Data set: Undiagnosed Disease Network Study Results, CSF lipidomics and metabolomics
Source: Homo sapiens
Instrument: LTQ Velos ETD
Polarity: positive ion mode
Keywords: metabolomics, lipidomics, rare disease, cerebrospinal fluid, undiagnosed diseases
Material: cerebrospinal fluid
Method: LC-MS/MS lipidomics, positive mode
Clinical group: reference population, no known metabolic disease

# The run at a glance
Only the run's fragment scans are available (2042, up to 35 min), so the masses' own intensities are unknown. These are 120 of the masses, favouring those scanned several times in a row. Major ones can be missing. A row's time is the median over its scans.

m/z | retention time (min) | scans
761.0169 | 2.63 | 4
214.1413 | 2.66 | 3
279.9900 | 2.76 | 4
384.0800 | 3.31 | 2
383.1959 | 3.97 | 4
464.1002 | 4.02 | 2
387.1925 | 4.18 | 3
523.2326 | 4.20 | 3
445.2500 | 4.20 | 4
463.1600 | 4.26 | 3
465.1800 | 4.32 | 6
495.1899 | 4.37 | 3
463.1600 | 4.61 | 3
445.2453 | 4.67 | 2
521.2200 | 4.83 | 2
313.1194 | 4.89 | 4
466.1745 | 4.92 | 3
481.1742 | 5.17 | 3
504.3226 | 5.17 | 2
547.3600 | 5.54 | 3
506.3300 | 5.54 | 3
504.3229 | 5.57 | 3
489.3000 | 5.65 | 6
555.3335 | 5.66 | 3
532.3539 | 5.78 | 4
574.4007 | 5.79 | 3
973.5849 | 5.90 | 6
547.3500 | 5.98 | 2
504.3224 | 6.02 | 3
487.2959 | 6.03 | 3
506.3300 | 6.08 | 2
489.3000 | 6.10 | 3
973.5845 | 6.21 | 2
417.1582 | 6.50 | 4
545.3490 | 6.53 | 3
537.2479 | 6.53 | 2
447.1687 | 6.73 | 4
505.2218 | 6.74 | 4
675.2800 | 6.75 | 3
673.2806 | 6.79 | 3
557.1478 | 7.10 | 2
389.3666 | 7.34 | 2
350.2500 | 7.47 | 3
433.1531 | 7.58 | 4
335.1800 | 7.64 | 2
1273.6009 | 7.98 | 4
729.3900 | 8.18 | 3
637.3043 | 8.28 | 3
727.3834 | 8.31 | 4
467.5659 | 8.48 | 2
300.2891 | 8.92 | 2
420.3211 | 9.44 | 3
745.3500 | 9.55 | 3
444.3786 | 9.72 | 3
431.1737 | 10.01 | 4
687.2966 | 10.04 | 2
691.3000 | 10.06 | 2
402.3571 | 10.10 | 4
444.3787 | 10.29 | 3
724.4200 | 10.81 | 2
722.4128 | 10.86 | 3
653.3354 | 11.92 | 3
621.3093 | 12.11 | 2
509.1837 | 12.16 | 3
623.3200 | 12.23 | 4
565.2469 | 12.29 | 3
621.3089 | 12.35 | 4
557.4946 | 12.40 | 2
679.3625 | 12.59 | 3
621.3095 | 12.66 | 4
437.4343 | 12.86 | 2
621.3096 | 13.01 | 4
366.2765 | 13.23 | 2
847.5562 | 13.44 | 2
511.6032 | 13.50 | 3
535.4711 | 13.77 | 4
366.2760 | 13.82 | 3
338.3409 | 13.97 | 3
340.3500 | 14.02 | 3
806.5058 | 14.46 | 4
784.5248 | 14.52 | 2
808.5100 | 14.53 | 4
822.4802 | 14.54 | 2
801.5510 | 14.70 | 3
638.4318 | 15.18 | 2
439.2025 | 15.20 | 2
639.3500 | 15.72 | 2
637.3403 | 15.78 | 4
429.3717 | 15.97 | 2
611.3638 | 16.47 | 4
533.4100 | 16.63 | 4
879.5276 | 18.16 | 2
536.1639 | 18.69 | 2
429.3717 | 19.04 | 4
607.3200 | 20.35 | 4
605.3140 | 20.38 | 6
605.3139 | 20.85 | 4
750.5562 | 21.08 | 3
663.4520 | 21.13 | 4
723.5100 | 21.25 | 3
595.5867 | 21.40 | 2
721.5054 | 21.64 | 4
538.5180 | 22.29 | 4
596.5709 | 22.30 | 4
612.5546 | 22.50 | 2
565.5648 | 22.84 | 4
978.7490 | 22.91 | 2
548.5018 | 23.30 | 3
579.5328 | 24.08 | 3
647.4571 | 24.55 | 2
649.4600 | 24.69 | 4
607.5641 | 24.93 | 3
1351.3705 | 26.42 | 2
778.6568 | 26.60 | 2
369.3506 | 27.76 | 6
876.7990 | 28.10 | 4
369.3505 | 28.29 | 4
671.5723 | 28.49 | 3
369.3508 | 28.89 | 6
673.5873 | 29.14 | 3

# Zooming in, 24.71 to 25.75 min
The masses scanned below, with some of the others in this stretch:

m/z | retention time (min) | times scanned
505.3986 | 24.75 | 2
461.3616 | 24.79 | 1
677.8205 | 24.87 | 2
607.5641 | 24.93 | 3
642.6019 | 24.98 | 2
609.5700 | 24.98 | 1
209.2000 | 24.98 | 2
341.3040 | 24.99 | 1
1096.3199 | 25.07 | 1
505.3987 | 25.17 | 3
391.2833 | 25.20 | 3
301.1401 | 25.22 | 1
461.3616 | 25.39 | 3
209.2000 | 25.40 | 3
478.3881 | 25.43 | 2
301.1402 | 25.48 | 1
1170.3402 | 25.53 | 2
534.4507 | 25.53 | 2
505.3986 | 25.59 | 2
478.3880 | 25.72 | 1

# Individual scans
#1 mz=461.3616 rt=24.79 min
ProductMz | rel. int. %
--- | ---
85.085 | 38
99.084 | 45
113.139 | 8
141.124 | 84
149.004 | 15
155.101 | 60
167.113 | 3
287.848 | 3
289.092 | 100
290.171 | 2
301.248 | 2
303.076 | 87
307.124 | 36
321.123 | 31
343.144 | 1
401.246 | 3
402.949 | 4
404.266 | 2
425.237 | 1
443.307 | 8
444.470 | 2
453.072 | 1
The ion is C29H49O4+. A better scan would help confirm this. Much of the strong signal is not assigned to this ion.

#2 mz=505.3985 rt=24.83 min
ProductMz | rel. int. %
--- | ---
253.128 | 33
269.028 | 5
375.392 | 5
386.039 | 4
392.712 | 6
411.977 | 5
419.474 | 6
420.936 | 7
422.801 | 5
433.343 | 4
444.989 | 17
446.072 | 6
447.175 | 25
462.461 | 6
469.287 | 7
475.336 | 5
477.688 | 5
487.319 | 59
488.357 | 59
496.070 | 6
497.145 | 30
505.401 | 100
Tentative composition C30H53N2O4+. A better scan would help confirm this.

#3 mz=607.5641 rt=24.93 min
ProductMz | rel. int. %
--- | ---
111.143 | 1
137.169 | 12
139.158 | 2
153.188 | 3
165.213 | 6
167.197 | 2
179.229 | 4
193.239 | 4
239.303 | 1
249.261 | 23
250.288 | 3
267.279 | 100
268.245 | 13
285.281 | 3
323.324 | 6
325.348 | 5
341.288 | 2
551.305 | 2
The ion is C39H75O4+. A better scan would help confirm this.

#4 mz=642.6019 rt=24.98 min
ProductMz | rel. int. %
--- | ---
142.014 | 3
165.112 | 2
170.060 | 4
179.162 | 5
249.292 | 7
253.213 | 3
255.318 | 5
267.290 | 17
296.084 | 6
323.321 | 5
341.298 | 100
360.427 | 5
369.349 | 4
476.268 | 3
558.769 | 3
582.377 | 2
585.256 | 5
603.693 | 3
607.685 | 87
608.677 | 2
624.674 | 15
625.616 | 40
Tentative composition C39H80NO5+.

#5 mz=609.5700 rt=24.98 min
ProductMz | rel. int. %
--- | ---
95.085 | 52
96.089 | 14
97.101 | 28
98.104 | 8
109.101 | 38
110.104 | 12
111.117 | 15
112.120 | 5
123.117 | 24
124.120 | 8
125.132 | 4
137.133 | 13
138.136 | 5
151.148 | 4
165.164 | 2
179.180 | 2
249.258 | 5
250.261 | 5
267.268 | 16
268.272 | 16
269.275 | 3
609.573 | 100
Small ions: 151.148 C11H19+, 137.133 C10H17+, 125.132 C9H17+, 123.117 C9H15+, 111.117 C8H15+, 109.101 C8H13+, 97.101 C7H13+, 95.085 C7H11+. Ranked ion formulas (unconfirmed): C41H73N2O+ 0.34. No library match.

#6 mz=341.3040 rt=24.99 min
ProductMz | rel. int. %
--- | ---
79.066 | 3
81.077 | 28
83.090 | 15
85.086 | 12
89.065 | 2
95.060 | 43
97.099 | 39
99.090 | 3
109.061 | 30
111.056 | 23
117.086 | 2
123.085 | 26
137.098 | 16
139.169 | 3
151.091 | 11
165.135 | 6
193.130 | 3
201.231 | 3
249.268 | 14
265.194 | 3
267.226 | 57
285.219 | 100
Tentative composition C21H41O3+. A better scan would help confirm this. Much of the strong signal is not assigned to this ion.

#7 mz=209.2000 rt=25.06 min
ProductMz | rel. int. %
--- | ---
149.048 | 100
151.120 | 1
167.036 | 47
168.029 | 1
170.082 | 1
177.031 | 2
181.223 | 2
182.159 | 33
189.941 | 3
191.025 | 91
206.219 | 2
Likely siloxane background ion. A better scan would help confirm this. Estimated probability 0.93.

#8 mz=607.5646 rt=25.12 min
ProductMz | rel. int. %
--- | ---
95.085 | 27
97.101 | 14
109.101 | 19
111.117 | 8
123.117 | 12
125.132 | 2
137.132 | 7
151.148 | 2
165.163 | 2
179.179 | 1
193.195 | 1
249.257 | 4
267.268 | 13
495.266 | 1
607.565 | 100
The ion is C39H75O4+. Estimated probability 1.00. Class: Glycerolipids.
Peak formulas, by exact mass:
  95.085 C7H11+
  97.101 C7H13+
  109.101 C8H13+
  111.117 C8H15+
  123.117 C9H15+
  125.132 C9H17+
  137.132 C10H17+
  151.148 C11H19+
  165.163 C12H21+
  249.257 C18H33+
  267.268 C18H35O+
  607.565 C39H75O4+ precursor

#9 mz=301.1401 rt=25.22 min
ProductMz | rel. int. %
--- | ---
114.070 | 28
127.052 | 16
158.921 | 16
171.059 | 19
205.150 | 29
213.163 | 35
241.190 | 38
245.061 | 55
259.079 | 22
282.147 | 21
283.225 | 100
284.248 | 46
Tentative composition C16H22NaO4+. A better scan would help confirm this.

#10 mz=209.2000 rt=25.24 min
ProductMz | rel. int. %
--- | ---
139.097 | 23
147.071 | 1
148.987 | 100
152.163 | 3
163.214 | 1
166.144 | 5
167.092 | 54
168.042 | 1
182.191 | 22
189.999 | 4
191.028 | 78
Tentative composition C13H25N2+. A better scan would help confirm this. Much of the strong signal is not assigned to this ion.

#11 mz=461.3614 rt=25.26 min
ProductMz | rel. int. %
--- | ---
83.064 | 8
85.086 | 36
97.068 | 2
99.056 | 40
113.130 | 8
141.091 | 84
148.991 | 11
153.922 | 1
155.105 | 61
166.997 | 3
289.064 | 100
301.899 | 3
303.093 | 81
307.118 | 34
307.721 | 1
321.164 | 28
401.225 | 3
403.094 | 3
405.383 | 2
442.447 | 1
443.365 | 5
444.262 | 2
The ion is C29H49O4+. A better scan would help confirm this. Much of the strong signal is not assigned to this ion.

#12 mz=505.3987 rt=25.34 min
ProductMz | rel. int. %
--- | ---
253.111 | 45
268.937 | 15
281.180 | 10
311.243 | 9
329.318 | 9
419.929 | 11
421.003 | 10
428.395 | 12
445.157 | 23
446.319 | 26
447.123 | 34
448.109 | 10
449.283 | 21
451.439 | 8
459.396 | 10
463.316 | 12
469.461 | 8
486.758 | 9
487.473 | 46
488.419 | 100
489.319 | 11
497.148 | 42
Tentative composition C30H53N2O4+.

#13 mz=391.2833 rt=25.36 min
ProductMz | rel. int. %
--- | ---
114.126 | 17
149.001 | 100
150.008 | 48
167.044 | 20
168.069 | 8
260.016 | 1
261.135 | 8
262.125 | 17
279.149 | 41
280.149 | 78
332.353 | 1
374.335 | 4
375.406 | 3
Tentative composition C24H39O4+. A better scan would help confirm this. Much of the strong signal is not assigned to this ion.

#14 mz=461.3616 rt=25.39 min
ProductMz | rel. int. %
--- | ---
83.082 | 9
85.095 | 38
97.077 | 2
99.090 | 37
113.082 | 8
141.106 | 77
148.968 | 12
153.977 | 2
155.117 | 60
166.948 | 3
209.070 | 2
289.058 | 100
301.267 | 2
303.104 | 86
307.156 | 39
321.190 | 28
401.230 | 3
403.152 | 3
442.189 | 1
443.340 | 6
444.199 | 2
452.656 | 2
The ion is C29H49O4+. A better scan would help confirm this. Much of the strong signal is not assigned to this ion.

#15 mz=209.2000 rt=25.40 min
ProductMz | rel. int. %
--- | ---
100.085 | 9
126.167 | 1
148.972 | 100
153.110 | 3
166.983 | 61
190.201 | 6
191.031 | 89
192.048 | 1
Tentative composition C13H25N2+. A better scan would help confirm this. Much of the strong signal is not assigned to this ion.

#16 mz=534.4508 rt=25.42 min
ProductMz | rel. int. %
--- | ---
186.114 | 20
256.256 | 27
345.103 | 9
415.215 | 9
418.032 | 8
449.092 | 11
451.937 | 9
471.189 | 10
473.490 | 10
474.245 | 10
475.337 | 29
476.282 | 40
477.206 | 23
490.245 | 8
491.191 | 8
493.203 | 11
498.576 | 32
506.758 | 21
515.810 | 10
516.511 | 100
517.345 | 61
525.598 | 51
Tentative composition C33H60NO4+. A better scan would help confirm this.

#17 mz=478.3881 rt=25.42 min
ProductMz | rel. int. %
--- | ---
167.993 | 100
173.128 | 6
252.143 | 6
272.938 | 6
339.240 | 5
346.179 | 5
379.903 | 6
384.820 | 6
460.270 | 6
Tentative composition C29H52NO4+. A better scan would help confirm this.

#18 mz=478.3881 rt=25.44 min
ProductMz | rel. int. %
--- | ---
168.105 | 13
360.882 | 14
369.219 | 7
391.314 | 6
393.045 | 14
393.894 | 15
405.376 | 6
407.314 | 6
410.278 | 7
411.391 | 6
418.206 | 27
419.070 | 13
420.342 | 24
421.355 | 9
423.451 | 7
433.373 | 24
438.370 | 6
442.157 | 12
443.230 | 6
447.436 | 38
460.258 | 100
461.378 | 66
Tentative composition C29H52NO4+. A better scan would help confirm this. Much of the strong signal is not assigned to this ion.

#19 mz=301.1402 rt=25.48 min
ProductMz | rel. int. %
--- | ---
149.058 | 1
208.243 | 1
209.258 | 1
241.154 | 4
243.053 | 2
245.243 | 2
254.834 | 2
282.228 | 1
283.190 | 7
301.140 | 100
Tentative composition C16H22NaO4+. A better scan would help confirm this.

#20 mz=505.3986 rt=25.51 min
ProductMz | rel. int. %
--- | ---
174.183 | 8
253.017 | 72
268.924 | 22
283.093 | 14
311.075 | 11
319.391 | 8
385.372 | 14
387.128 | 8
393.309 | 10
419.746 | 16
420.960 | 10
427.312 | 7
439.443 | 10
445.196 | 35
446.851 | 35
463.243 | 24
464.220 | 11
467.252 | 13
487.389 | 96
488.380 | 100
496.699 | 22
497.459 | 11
Tentative composition C30H53N2O4+.

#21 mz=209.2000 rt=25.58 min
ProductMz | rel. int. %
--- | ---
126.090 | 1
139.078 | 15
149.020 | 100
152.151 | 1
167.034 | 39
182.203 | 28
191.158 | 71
Tentative composition C13H25N2+. A better scan would help confirm this. Much of the strong signal is not assigned to this ion.

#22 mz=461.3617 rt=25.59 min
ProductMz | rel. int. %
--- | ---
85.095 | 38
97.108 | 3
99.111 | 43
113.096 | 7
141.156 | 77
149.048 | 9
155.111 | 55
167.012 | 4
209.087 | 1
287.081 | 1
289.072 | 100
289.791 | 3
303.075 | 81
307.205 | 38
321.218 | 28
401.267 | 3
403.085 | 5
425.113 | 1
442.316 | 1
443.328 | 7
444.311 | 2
The ion is C29H49O4+. A better scan would help confirm this. Much of the strong signal is not assigned to this ion.

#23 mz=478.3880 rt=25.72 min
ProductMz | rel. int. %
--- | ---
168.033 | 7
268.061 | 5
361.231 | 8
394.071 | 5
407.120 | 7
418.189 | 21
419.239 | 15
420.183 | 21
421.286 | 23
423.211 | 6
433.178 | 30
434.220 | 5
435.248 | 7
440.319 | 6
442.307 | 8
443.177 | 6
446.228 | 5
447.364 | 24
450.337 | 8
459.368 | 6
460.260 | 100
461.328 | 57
Tentative composition C29H52NO4+. Much of the strong signal is not assigned to this ion.

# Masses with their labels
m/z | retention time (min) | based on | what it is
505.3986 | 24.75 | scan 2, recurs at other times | tentatively C30H53N2O4+ (perhaps background, or a peak's tail)
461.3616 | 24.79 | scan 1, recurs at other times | probably C29H49O4+ (the spectrum may be mixed) (perhaps background, or a peak's tail)
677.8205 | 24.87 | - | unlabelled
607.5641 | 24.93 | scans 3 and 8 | probably C39H75O4+
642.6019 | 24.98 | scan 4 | tentatively C39H80NO5+
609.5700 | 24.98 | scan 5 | unlabelled
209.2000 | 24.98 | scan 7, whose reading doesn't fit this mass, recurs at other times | unlabelled (perhaps background, or a peak's tail)
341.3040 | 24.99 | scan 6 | tentatively C21H41O3+ (the spectrum may be mixed)
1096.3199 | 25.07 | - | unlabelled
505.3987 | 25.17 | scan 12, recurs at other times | tentatively C30H53N2O4+ (perhaps background, or a peak's tail)
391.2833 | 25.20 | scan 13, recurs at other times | tentatively C24H39O4+ (the spectrum may be mixed) (perhaps background, or a peak's tail)
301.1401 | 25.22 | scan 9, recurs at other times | tentatively C16H22NaO4+ (perhaps background, or a peak's tail)
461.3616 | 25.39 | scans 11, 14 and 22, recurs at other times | probably C29H49O4+ (the spectrum may be mixed) (perhaps background, or a peak's tail)
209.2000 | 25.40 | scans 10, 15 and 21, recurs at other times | tentatively C13H25N2+ (the spectrum may be mixed) (perhaps background, or a peak's tail)
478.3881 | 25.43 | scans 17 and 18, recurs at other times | tentatively C29H52NO4+ (perhaps background, or a peak's tail)
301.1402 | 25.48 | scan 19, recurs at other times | tentatively C16H22NaO4+ (perhaps background, or a peak's tail)
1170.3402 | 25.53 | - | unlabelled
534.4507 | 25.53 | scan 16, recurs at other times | tentatively C33H60NO4+ (perhaps background, or a peak's tail)
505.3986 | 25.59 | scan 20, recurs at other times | tentatively C30H53N2O4+ (perhaps background, or a peak's tail)
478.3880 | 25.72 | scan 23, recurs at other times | tentatively C29H52NO4+ (the spectrum may be mixed) (perhaps background, or a peak's tail)